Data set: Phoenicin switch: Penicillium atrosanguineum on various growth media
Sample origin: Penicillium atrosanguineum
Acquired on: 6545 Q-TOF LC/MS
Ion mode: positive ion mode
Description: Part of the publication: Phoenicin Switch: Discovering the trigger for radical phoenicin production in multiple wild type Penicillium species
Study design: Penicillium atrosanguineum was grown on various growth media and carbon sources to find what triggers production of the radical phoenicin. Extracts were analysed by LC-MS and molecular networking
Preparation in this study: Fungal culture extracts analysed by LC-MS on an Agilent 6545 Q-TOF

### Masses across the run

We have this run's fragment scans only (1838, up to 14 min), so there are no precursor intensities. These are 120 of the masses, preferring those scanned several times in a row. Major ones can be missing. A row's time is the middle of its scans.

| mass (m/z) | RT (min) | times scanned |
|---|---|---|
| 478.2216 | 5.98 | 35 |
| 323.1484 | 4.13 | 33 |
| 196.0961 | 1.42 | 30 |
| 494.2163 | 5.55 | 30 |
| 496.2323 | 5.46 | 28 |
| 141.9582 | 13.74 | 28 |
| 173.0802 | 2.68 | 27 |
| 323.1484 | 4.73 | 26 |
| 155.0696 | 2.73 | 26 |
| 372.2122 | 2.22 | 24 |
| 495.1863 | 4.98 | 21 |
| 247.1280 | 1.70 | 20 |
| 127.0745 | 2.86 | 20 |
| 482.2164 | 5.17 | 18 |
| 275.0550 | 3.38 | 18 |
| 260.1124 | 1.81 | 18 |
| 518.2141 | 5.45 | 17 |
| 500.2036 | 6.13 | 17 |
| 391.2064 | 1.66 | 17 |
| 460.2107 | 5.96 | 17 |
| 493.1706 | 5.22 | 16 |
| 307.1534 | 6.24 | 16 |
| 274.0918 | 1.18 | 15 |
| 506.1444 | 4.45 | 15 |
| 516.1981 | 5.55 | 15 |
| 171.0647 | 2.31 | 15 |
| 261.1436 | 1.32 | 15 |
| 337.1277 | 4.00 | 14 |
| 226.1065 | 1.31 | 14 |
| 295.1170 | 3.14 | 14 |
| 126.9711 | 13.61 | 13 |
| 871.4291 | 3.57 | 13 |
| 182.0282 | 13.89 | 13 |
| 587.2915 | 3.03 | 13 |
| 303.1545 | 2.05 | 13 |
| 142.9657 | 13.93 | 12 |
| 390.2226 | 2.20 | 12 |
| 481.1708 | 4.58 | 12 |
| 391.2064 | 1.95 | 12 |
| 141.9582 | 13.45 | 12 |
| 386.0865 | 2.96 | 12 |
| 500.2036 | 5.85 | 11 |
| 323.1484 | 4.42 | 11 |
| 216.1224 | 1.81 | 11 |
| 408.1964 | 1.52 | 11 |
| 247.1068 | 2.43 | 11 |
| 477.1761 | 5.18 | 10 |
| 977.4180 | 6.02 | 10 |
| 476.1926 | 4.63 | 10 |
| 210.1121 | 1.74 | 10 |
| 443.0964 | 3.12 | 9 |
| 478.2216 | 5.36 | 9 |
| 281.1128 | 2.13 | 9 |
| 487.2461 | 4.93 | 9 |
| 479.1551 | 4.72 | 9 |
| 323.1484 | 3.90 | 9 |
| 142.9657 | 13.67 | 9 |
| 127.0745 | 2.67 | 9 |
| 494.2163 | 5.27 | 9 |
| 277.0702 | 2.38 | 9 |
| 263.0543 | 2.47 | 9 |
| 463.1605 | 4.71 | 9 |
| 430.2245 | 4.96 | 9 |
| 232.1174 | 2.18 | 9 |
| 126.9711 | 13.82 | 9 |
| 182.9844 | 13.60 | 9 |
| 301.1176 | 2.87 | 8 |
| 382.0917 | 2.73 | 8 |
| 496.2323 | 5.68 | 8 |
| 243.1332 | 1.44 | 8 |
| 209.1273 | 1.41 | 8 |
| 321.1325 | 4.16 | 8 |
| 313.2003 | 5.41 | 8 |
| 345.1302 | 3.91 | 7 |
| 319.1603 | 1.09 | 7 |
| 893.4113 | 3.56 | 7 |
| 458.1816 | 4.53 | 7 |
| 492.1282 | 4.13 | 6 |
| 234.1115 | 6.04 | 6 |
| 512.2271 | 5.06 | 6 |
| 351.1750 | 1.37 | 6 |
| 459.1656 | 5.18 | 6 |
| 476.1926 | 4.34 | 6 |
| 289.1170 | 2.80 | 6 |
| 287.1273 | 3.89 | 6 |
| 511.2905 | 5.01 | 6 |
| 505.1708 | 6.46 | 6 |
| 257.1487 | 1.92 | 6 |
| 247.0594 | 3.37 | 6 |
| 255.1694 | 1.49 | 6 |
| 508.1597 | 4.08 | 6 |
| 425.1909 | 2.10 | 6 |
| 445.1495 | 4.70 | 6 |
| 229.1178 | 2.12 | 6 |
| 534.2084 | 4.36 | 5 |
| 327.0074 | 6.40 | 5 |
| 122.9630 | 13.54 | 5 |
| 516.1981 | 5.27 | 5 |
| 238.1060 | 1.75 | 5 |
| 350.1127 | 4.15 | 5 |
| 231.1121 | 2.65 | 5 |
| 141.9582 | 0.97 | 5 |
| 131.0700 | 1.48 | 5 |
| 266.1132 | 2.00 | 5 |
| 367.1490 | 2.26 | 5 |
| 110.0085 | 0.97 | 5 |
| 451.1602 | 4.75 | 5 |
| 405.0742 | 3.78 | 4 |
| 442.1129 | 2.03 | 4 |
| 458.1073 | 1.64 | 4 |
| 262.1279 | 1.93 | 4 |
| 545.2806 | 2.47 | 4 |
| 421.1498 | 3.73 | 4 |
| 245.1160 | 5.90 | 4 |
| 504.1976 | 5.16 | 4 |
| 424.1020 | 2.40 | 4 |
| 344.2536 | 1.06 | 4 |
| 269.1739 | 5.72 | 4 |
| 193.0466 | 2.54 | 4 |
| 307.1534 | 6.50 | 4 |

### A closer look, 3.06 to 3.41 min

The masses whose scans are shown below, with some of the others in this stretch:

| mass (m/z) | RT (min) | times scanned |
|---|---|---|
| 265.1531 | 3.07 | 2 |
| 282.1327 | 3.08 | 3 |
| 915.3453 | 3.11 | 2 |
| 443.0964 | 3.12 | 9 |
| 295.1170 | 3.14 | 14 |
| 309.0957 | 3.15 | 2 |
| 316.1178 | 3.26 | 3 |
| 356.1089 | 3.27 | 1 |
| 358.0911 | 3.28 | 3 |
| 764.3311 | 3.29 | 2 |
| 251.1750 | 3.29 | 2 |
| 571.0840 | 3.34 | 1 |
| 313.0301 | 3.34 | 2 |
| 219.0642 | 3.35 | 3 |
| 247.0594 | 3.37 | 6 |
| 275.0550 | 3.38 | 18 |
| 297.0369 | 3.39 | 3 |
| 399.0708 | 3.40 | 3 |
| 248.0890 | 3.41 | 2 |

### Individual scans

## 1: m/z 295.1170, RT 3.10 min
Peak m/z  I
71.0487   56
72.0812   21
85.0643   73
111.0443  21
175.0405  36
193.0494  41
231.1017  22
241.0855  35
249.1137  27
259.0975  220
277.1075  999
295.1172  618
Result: Ion C15H19O6+, likely [M+H]+ of C15H18O6; structure open.
Peak assignments: m/z 71.0487 C4H7O+; m/z 85.0643 C5H9O+; m/z 193.0494 C10H9O4+; m/z 259.0975 C15H15O4+ loss of 2 H2O; m/z 277.1075 C15H17O5+ loss of H2O; m/z 295.1172 C15H19O6+ (precursor)

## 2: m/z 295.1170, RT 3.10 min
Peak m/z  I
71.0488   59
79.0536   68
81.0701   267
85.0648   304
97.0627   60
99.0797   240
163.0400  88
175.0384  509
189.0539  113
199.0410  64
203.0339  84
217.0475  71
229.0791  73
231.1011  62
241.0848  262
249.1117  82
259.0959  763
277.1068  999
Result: Ion C15H19O6+, likely [M+H]+ of C15H18O6; structure open.
Peak assignments: m/z 71.0488 C4H7O+; m/z 79.0536 C6H7+; m/z 81.0701 C6H9+; m/z 85.0648 C5H9O+; m/z 99.0797 C6H11O+; m/z 175.0384 C10H7O3+; m/z 189.0539 C11H9O3+; m/z 231.1011 C14H15O3+ loss of CH2O2 + H2O; m/z 241.0848 C15H13O3+ loss of 3 H2O; m/z 249.1117 C14H17O4+ loss of CH2O2; m/z 259.0959 C15H15O4+ loss of 2 H2O; m/z 277.1068 C15H17O5+ loss of H2O

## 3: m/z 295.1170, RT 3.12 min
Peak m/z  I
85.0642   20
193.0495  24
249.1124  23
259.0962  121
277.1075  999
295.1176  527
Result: Ion C15H19O6+, likely [M+H]+ of C15H18O6; structure open.
Peak assignments: m/z 259.0962 C15H15O4+ loss of 2 H2O; m/z 277.1075 C15H17O5+ loss of H2O; m/z 295.1176 C15H19O6+ (precursor)

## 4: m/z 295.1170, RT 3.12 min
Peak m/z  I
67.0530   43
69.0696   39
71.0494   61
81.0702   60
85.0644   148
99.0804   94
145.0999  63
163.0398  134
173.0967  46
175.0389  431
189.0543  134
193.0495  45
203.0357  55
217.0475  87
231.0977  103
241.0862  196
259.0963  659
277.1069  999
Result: Ion C15H19O6+, likely [M+H]+ of C15H18O6; structure open.
Peak assignments: m/z 71.0494 C4H7O+; m/z 81.0702 C6H9+; m/z 85.0644 C5H9O+; m/z 99.0804 C6H11O+; m/z 163.0398 C9H7O3+; m/z 173.0967 C12H13O+; m/z 175.0389 C10H7O3+; m/z 189.0543 C11H9O3+; m/z 193.0495 C10H9O4+; m/z 241.0862 C15H13O3+ loss of 3 H2O; m/z 259.0963 C15H15O4+ loss of 2 H2O; m/z 277.1069 C15H17O5+ loss of H2O

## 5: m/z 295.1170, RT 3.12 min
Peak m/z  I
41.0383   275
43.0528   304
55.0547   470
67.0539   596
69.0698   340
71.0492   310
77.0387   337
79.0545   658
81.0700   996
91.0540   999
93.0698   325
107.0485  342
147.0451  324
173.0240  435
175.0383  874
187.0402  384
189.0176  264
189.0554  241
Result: Ion C15H19O6+, likely [M+H]+ of C15H18O6; structure open.
Peak assignments: m/z 41.0383 C3H5+; m/z 55.0547 C4H7+; m/z 67.0539 C5H7+; m/z 69.0698 C5H9+; m/z 71.0492 C4H7O+; m/z 77.0387 C6H5+; m/z 79.0545 C6H7+; m/z 81.0700 C6H9+; m/z 91.0540 C7H7+; m/z 93.0698 C7H9+; m/z 107.0485 C7H7O+; m/z 175.0383 C10H7O3+; m/z 189.0554 C11H9O3+

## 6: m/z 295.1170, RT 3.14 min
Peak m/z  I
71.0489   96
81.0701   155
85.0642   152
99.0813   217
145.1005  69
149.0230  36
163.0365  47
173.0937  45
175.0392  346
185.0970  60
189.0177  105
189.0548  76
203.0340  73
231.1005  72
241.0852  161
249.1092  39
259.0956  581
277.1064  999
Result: Ion C15H19O6+, likely [M+H]+ of C15H18O6; structure open.
Peak assignments: m/z 71.0489 C4H7O+; m/z 81.0701 C6H9+; m/z 85.0642 C5H9O+; m/z 99.0813 C6H11O+; m/z 145.1005 C11H13+; m/z 175.0392 C10H7O3+; m/z 185.0970 C13H13O+; m/z 189.0548 C11H9O3+; m/z 231.1005 C14H15O3+ loss of CH2O2 + H2O; m/z 241.0852 C15H13O3+ loss of 3 H2O; m/z 259.0956 C15H15O4+ loss of 2 H2O; m/z 277.1064 C15H17O5+ loss of H2O

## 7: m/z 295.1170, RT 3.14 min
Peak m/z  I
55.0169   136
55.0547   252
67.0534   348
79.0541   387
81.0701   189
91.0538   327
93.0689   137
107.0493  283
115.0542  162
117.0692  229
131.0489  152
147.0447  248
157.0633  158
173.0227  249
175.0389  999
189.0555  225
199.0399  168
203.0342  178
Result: Ion C15H19O6+, likely [M+H]+ of C15H18O6; structure open.
Peak assignments: m/z 55.0169 C3H3O+; m/z 55.0547 C4H7+; m/z 67.0534 C5H7+; m/z 79.0541 C6H7+; m/z 81.0701 C6H9+; m/z 91.0538 C7H7+; m/z 93.0689 C7H9+; m/z 107.0493 C7H7O+; m/z 115.0542 C9H7+; m/z 117.0692 C9H9+; m/z 131.0489 C9H7O+; m/z 147.0447 C9H7O2+; m/z 175.0389 C10H7O3+; m/z 189.0555 C11H9O3+; m/z 199.0399 C12H7O3+

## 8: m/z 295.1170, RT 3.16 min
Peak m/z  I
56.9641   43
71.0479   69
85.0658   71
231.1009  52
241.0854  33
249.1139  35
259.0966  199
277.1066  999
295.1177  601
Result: Ion C15H19O6+, likely [M+H]+ of C15H18O6; structure open.
Peak assignments: m/z 85.0658 C5H9O+; m/z 231.1009 C14H15O3+ loss of CH2O2 + H2O; m/z 259.0966 C15H15O4+ loss of 2 H2O; m/z 277.1066 C15H17O5+ loss of H2O; m/z 295.1177 C15H19O6+ (precursor)

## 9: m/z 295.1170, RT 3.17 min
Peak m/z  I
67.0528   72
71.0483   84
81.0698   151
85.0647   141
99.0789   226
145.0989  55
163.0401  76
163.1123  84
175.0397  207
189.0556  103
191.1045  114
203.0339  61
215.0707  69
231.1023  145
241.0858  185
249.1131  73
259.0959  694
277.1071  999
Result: Ion C15H19O6+, likely [M+H]+ of C15H18O6; structure open.
Peak assignments: m/z 71.0483 C4H7O+; m/z 81.0698 C6H9+; m/z 85.0647 C5H9O+; m/z 163.1123 C11H15O+; m/z 175.0397 C10H7O3+; m/z 189.0556 C11H9O3+; m/z 215.0707 C13H11O3+; m/z 231.1023 C14H15O3+ loss of CH2O2 + H2O; m/z 241.0858 C15H13O3+ loss of 3 H2O; m/z 249.1131 C14H17O4+ loss of CH2O2; m/z 259.0959 C15H15O4+ loss of 2 H2O; m/z 277.1071 C15H17O5+ loss of H2O

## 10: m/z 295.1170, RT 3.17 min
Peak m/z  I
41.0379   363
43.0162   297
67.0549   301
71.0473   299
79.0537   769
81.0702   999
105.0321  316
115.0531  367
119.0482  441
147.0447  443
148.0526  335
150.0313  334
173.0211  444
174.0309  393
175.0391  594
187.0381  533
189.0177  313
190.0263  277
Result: Ion C15H19O6+, likely [M+H]+ of C15H18O6; structure open.
Peak assignments: m/z 41.0379 C3H5+; m/z 67.0549 C5H7+; m/z 79.0537 C6H7+; m/z 81.0702 C6H9+; m/z 115.0531 C9H7+; m/z 119.0482 C8H7O+; m/z 147.0447 C9H7O2+; m/z 148.0526 C9H8O2+•; m/z 150.0313 C8H6O3+•; m/z 174.0309 C10H6O3+•; m/z 175.0391 C10H7O3+; m/z 190.0263 C10H6O4+•

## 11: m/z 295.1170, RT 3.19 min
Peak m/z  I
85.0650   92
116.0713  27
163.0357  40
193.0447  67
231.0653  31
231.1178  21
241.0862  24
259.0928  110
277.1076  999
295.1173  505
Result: Ion C15H19O6+, likely [M+H]+ of C15H18O6; structure open.
Peak assignments: m/z 85.0650 C5H9O+; m/z 277.1076 C15H17O5+ loss of H2O; m/z 295.1173 C15H19O6+ (precursor)

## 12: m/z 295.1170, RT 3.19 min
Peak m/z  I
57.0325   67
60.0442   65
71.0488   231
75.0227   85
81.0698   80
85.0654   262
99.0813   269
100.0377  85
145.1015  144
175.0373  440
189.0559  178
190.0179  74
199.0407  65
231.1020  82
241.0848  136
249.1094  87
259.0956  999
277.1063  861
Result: Ion C15H19O6+, likely [M+H]+ of C15H18O6; structure open.
Peak assignments: m/z 57.0325 C3H5O+; m/z 71.0488 C4H7O+; m/z 81.0698 C6H9+; m/z 85.0654 C5H9O+; m/z 99.0813 C6H11O+; m/z 145.1015 C11H13+; m/z 231.1020 C14H15O3+ loss of CH2O2 + H2O; m/z 241.0848 C15H13O3+ loss of 3 H2O; m/z 259.0956 C15H15O4+ loss of 2 H2O; m/z 277.1063 C15H17O5+ loss of H2O

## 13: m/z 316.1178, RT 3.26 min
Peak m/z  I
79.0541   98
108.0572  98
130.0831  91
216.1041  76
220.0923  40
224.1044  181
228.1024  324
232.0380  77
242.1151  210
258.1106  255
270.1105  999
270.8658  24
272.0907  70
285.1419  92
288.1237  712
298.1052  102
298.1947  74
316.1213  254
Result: Ion C17H18NO5+, likely [M+H]+ of C17H17NO5; structure open.
Peak assignments: m/z 79.0541 C6H7+; m/z 228.1024 C14H14NO2+ loss of C3H4O3; m/z 258.1106 C15H16NO3+ loss of C2H2O2; m/z 270.1105 C16H16NO3+ loss of CH2O2; m/z 272.0907 C15H14NO4+ loss of C2H4O; m/z 288.1237 C16H18NO4+ loss of CO; m/z 298.1052 C17H16NO4+ loss of H2O; m/z 316.1213 C17H18NO5+ (precursor)

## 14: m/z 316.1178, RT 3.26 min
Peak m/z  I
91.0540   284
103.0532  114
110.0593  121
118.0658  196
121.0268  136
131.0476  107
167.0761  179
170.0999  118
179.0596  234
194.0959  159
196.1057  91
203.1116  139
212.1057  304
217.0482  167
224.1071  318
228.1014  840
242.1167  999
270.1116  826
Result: Ion C17H18NO5+, likely [M+H]+ of C17H17NO5; structure open.
Peak assignments: m/z 91.0540 C7H7+; m/z 103.0532 C8H7+; m/z 110.0593 C6H8NO+; m/z 118.0658 C8H8N+; m/z 194.0959 C14H12N+; m/z 212.1057 C14H14NO+; m/z 217.0482 C12H9O4+ loss of C5H9NO; m/z 224.1071 C15H14NO+ loss of C2H4O4; m/z 228.1014 C14H14NO2+ loss of C3H4O3; m/z 242.1167 C15H16NO2+ loss of C2H2O3; m/z 270.1116 C16H16NO3+ loss of CH2O2

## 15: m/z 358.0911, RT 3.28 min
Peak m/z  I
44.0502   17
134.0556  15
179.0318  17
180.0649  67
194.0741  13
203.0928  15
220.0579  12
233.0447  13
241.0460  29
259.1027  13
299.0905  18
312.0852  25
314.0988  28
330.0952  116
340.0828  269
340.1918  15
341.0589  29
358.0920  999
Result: Tentative composition C18H16NO7+.
Peak assignments: m/z 44.0502 C2H6N+; m/z 180.0649 C9H10NO3+; m/z 233.0447 C12H9O5+; m/z 299.0905 C17H15O5+ loss of CHNO2; m/z 312.0852 C17H14NO5+ loss of CH2O2; m/z 330.0952 C17H16NO6+ loss of CO; m/z 340.0828 C18H14NO6+ loss of H2O; m/z 358.0920 C18H16NO7+ (precursor)

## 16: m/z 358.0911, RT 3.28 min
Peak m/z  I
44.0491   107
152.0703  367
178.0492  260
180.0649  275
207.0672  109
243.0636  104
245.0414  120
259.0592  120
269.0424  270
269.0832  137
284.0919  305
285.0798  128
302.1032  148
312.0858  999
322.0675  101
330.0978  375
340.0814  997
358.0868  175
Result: Ion C18H16NO7+, likely [M+H]+ of C18H15NO7; structure open.
Peak assignments: m/z 44.0491 C2H6N+; m/z 152.0703 C8H10NO2+; m/z 178.0492 C9H8NO3+; m/z 180.0649 C9H10NO3+; m/z 207.0672 C14H9NO+•; m/z 243.0636 C14H11O4+; m/z 259.0592 C14H11O5+ loss of C4H5NO2; m/z 269.0424 C15H9O5+ loss of C3H7NO2; m/z 284.0919 C16H14NO4+ loss of C2H2O3; m/z 302.1032 C16H16NO5+ loss of C2O2; m/z 312.0858 C17H14NO5+ loss of CH2O2; m/z 330.0978 C17H16NO6+ loss of CO; m/z 340.0814 C18H14NO6+ loss of H2O

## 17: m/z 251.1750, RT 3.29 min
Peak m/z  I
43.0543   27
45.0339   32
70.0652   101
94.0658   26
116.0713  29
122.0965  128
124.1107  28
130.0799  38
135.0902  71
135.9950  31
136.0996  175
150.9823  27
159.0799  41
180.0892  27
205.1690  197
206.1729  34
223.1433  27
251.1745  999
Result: Ion C14H23N2O2+, likely [M+H]+ of C14H22N2O2; structure open.
Peak assignments: m/z 43.0543 C3H7+; m/z 45.0339 C2H5O+; m/z 70.0652 C4H8N+; m/z 94.0658 C6H8N+; m/z 116.0713 C5H10NO2+; m/z 122.0965 C8H12N+; m/z 136.0996 C8H12N2+•; m/z 159.0799 C11H11O+; m/z 180.0892 C9H12N2O2+•; m/z 205.1690 C13H21N2+ loss of CH2O2; m/z 223.1433 C12H19N2O2+ loss of C2H4; m/z 251.1745 C14H23N2O2+ (precursor)

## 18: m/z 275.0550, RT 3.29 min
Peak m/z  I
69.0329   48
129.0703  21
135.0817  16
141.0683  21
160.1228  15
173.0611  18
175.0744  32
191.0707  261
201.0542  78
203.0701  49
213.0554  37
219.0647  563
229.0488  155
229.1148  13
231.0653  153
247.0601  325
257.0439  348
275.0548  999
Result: Ion C14H11O6+, likely [M+H]+ of C14H10O6; structure open.
Peak assignments: m/z 69.0329 C4H5O+; m/z 175.0744 C11H11O2+ loss of C3O4; m/z 191.0707 C11H11O3+ loss of C3O3; m/z 201.0542 C12H9O3+ loss of C2H2O3; m/z 203.0701 C12H11O3+ loss of C2O3; m/z 213.0554 C13H9O3+ loss of CH2O3; m/z 219.0647 C12H11O4+ loss of C2O2; m/z 229.0488 C13H9O4+ loss of CH2O2; m/z 231.0653 C13H11O4+ loss of CO2; m/z 247.0601 C13H11O5+ loss of CO; m/z 257.0439 C14H9O5+ loss of H2O; m/z 275.0548 C14H11O6+ (precursor)
Chance of each structure for C14H10O6 [M+H]+: 3,4,8,9-tetrahydroxy-1-methylbenzo[c]chromen-6-one, Cc1cc(O)c(O)c2oc(=O)c3cc(O)c(O)cc3c12 (0.06); 3,4,9,10-tetrahydroxy-8-methylbenzo[c]chromen-6-one, Cc1cc2c(=O)oc3c(O)c(O)ccc3c2c(O)c1O (0.04); 1,2,3-trihydroxy-6-methoxyxanthen-9-one, COc1ccc2c(=O)c3c(O)c(O)c(O)cc3oc2c1 (0.04); none of these (0.86)

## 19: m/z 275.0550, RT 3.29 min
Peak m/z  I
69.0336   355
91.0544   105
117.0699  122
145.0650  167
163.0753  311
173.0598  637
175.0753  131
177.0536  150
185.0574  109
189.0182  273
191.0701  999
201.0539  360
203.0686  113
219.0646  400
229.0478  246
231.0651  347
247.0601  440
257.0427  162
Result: Likely metal adduct ion.

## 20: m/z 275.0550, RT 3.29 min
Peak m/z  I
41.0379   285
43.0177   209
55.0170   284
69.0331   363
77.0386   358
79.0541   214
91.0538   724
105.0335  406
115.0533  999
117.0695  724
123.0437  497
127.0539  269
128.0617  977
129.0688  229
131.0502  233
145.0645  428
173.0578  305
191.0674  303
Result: Tentative composition C14H11O6+.
Peak assignments: m/z 41.0379 C3H5+; m/z 43.0177 C2H3O+; m/z 55.0170 C3H3O+; m/z 69.0331 C4H5O+; m/z 77.0386 C6H5+; m/z 79.0541 C6H7+; m/z 91.0538 C7H7+; m/z 105.0335 C7H5O+; m/z 115.0533 C9H7+; m/z 123.0437 C7H7O2+; m/z 127.0539 C10H7+; m/z 128.0617 C10H8+•; m/z 129.0688 C10H9+; m/z 131.0502 C9H7O+; m/z 145.0645 C10H9O+

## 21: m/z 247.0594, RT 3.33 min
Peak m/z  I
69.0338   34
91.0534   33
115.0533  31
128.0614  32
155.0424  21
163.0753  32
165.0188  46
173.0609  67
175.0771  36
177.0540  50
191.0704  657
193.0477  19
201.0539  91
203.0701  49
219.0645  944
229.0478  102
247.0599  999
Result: The ion is C13H11O5+.
Peak assignments: m/z 165.0188 C8H5O4+ loss of C5H6O; m/z 177.0540 C10H9O3+ loss of C3H2O2; m/z 191.0704 C11H11O3+ loss of C2O2; m/z 201.0539 C12H9O3+ loss of CH2O2; m/z 203.0701 C12H11O3+ loss of CO2; m/z 219.0645 C12H11O4+ loss of CO; m/z 247.0599 C13H11O5+ (precursor)

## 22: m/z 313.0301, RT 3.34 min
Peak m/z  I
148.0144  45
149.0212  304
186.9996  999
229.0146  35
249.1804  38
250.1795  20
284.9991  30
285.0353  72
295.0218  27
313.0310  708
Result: Ion C14H10NaO7+, likely [M+Na]+ of C14H10O7; structure open.
Peak assignments: m/z 149.0212 C6H6NaO3+; m/z 285.0353 C13H10NaO6+ loss of CO; m/z 313.0310 C14H10NaO7+ (precursor)

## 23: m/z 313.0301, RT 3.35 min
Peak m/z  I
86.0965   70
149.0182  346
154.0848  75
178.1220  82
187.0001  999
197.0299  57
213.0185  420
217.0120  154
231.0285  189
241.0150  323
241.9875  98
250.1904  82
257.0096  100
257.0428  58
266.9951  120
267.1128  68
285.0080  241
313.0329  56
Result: Ion C14H10NaO7+, likely [M+Na]+ of C14H10O7; structure open. A better scan would help confirm this.
Peak assignments: m/z 231.0285 C12H7O5+ loss of C2H3NaO2; m/z 313.0329 C14H10NaO7+ (precursor)

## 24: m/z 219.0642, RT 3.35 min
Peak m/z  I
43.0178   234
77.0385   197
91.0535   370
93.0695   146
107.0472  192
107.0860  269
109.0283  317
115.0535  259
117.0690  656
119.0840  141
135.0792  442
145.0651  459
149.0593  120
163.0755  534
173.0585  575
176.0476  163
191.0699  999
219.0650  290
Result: The ion is C12H11O4+.
Peak assignments: m/z 43.0178 C2H3O+; m/z 77.0385 C6H5+; m/z 91.0535 C7H7+; m/z 109.0283 C6H5O2+; m/z 115.0535 C9H7+; m/z 117.0690 C9H9+; m/z 145.0651 C10H9O+ loss of C2H2O3; m/z 149.0593 C9H9O2+ loss of C3H2O2; m/z 163.0755 C10H11O2+ loss of C2O2; m/z 173.0585 C11H9O2+ loss of CH2O2; m/z 176.0476 C10H8O3+•; m/z 191.0699 C11H11O3+ loss of CO; m/z 219.0650 C12H11O4+ (precursor)

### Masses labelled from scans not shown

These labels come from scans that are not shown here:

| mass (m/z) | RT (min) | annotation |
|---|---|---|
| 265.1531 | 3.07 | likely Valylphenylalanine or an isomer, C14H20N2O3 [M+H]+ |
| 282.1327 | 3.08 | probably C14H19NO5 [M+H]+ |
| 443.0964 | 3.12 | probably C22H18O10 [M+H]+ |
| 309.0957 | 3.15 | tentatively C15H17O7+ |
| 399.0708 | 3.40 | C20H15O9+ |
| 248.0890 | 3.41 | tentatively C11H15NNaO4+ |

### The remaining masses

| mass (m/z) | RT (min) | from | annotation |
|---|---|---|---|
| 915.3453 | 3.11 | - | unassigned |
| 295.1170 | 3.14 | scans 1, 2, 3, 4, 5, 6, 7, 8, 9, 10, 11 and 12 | probably C15H18O6 [M+H]+ |
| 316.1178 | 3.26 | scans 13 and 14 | probably C17H17NO5 [M+H]+ |
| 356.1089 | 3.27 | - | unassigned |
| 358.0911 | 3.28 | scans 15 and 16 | probably C18H15NO7 [M+H]+ |
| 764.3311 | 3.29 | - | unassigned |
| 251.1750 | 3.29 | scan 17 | probably C14H22N2O2 [M+H]+ |
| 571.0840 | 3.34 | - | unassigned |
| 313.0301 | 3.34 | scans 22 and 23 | probably C14H10O7 [M+Na]+ |
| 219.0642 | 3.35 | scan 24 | C12H11O4+ |
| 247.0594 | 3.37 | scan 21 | C13H11O5+ |
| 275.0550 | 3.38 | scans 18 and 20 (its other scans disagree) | probably C14H10O6 [M+H]+ |
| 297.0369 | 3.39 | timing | probably [M+Na]+ of the molecule that gives 275.0550 (C14H10O6) |

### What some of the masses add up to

- At 3.38 min, 2 masses probably come from one molecule, C14H10O6: 275.0550 [M+H]+ and 297.0369 [M+Na]+.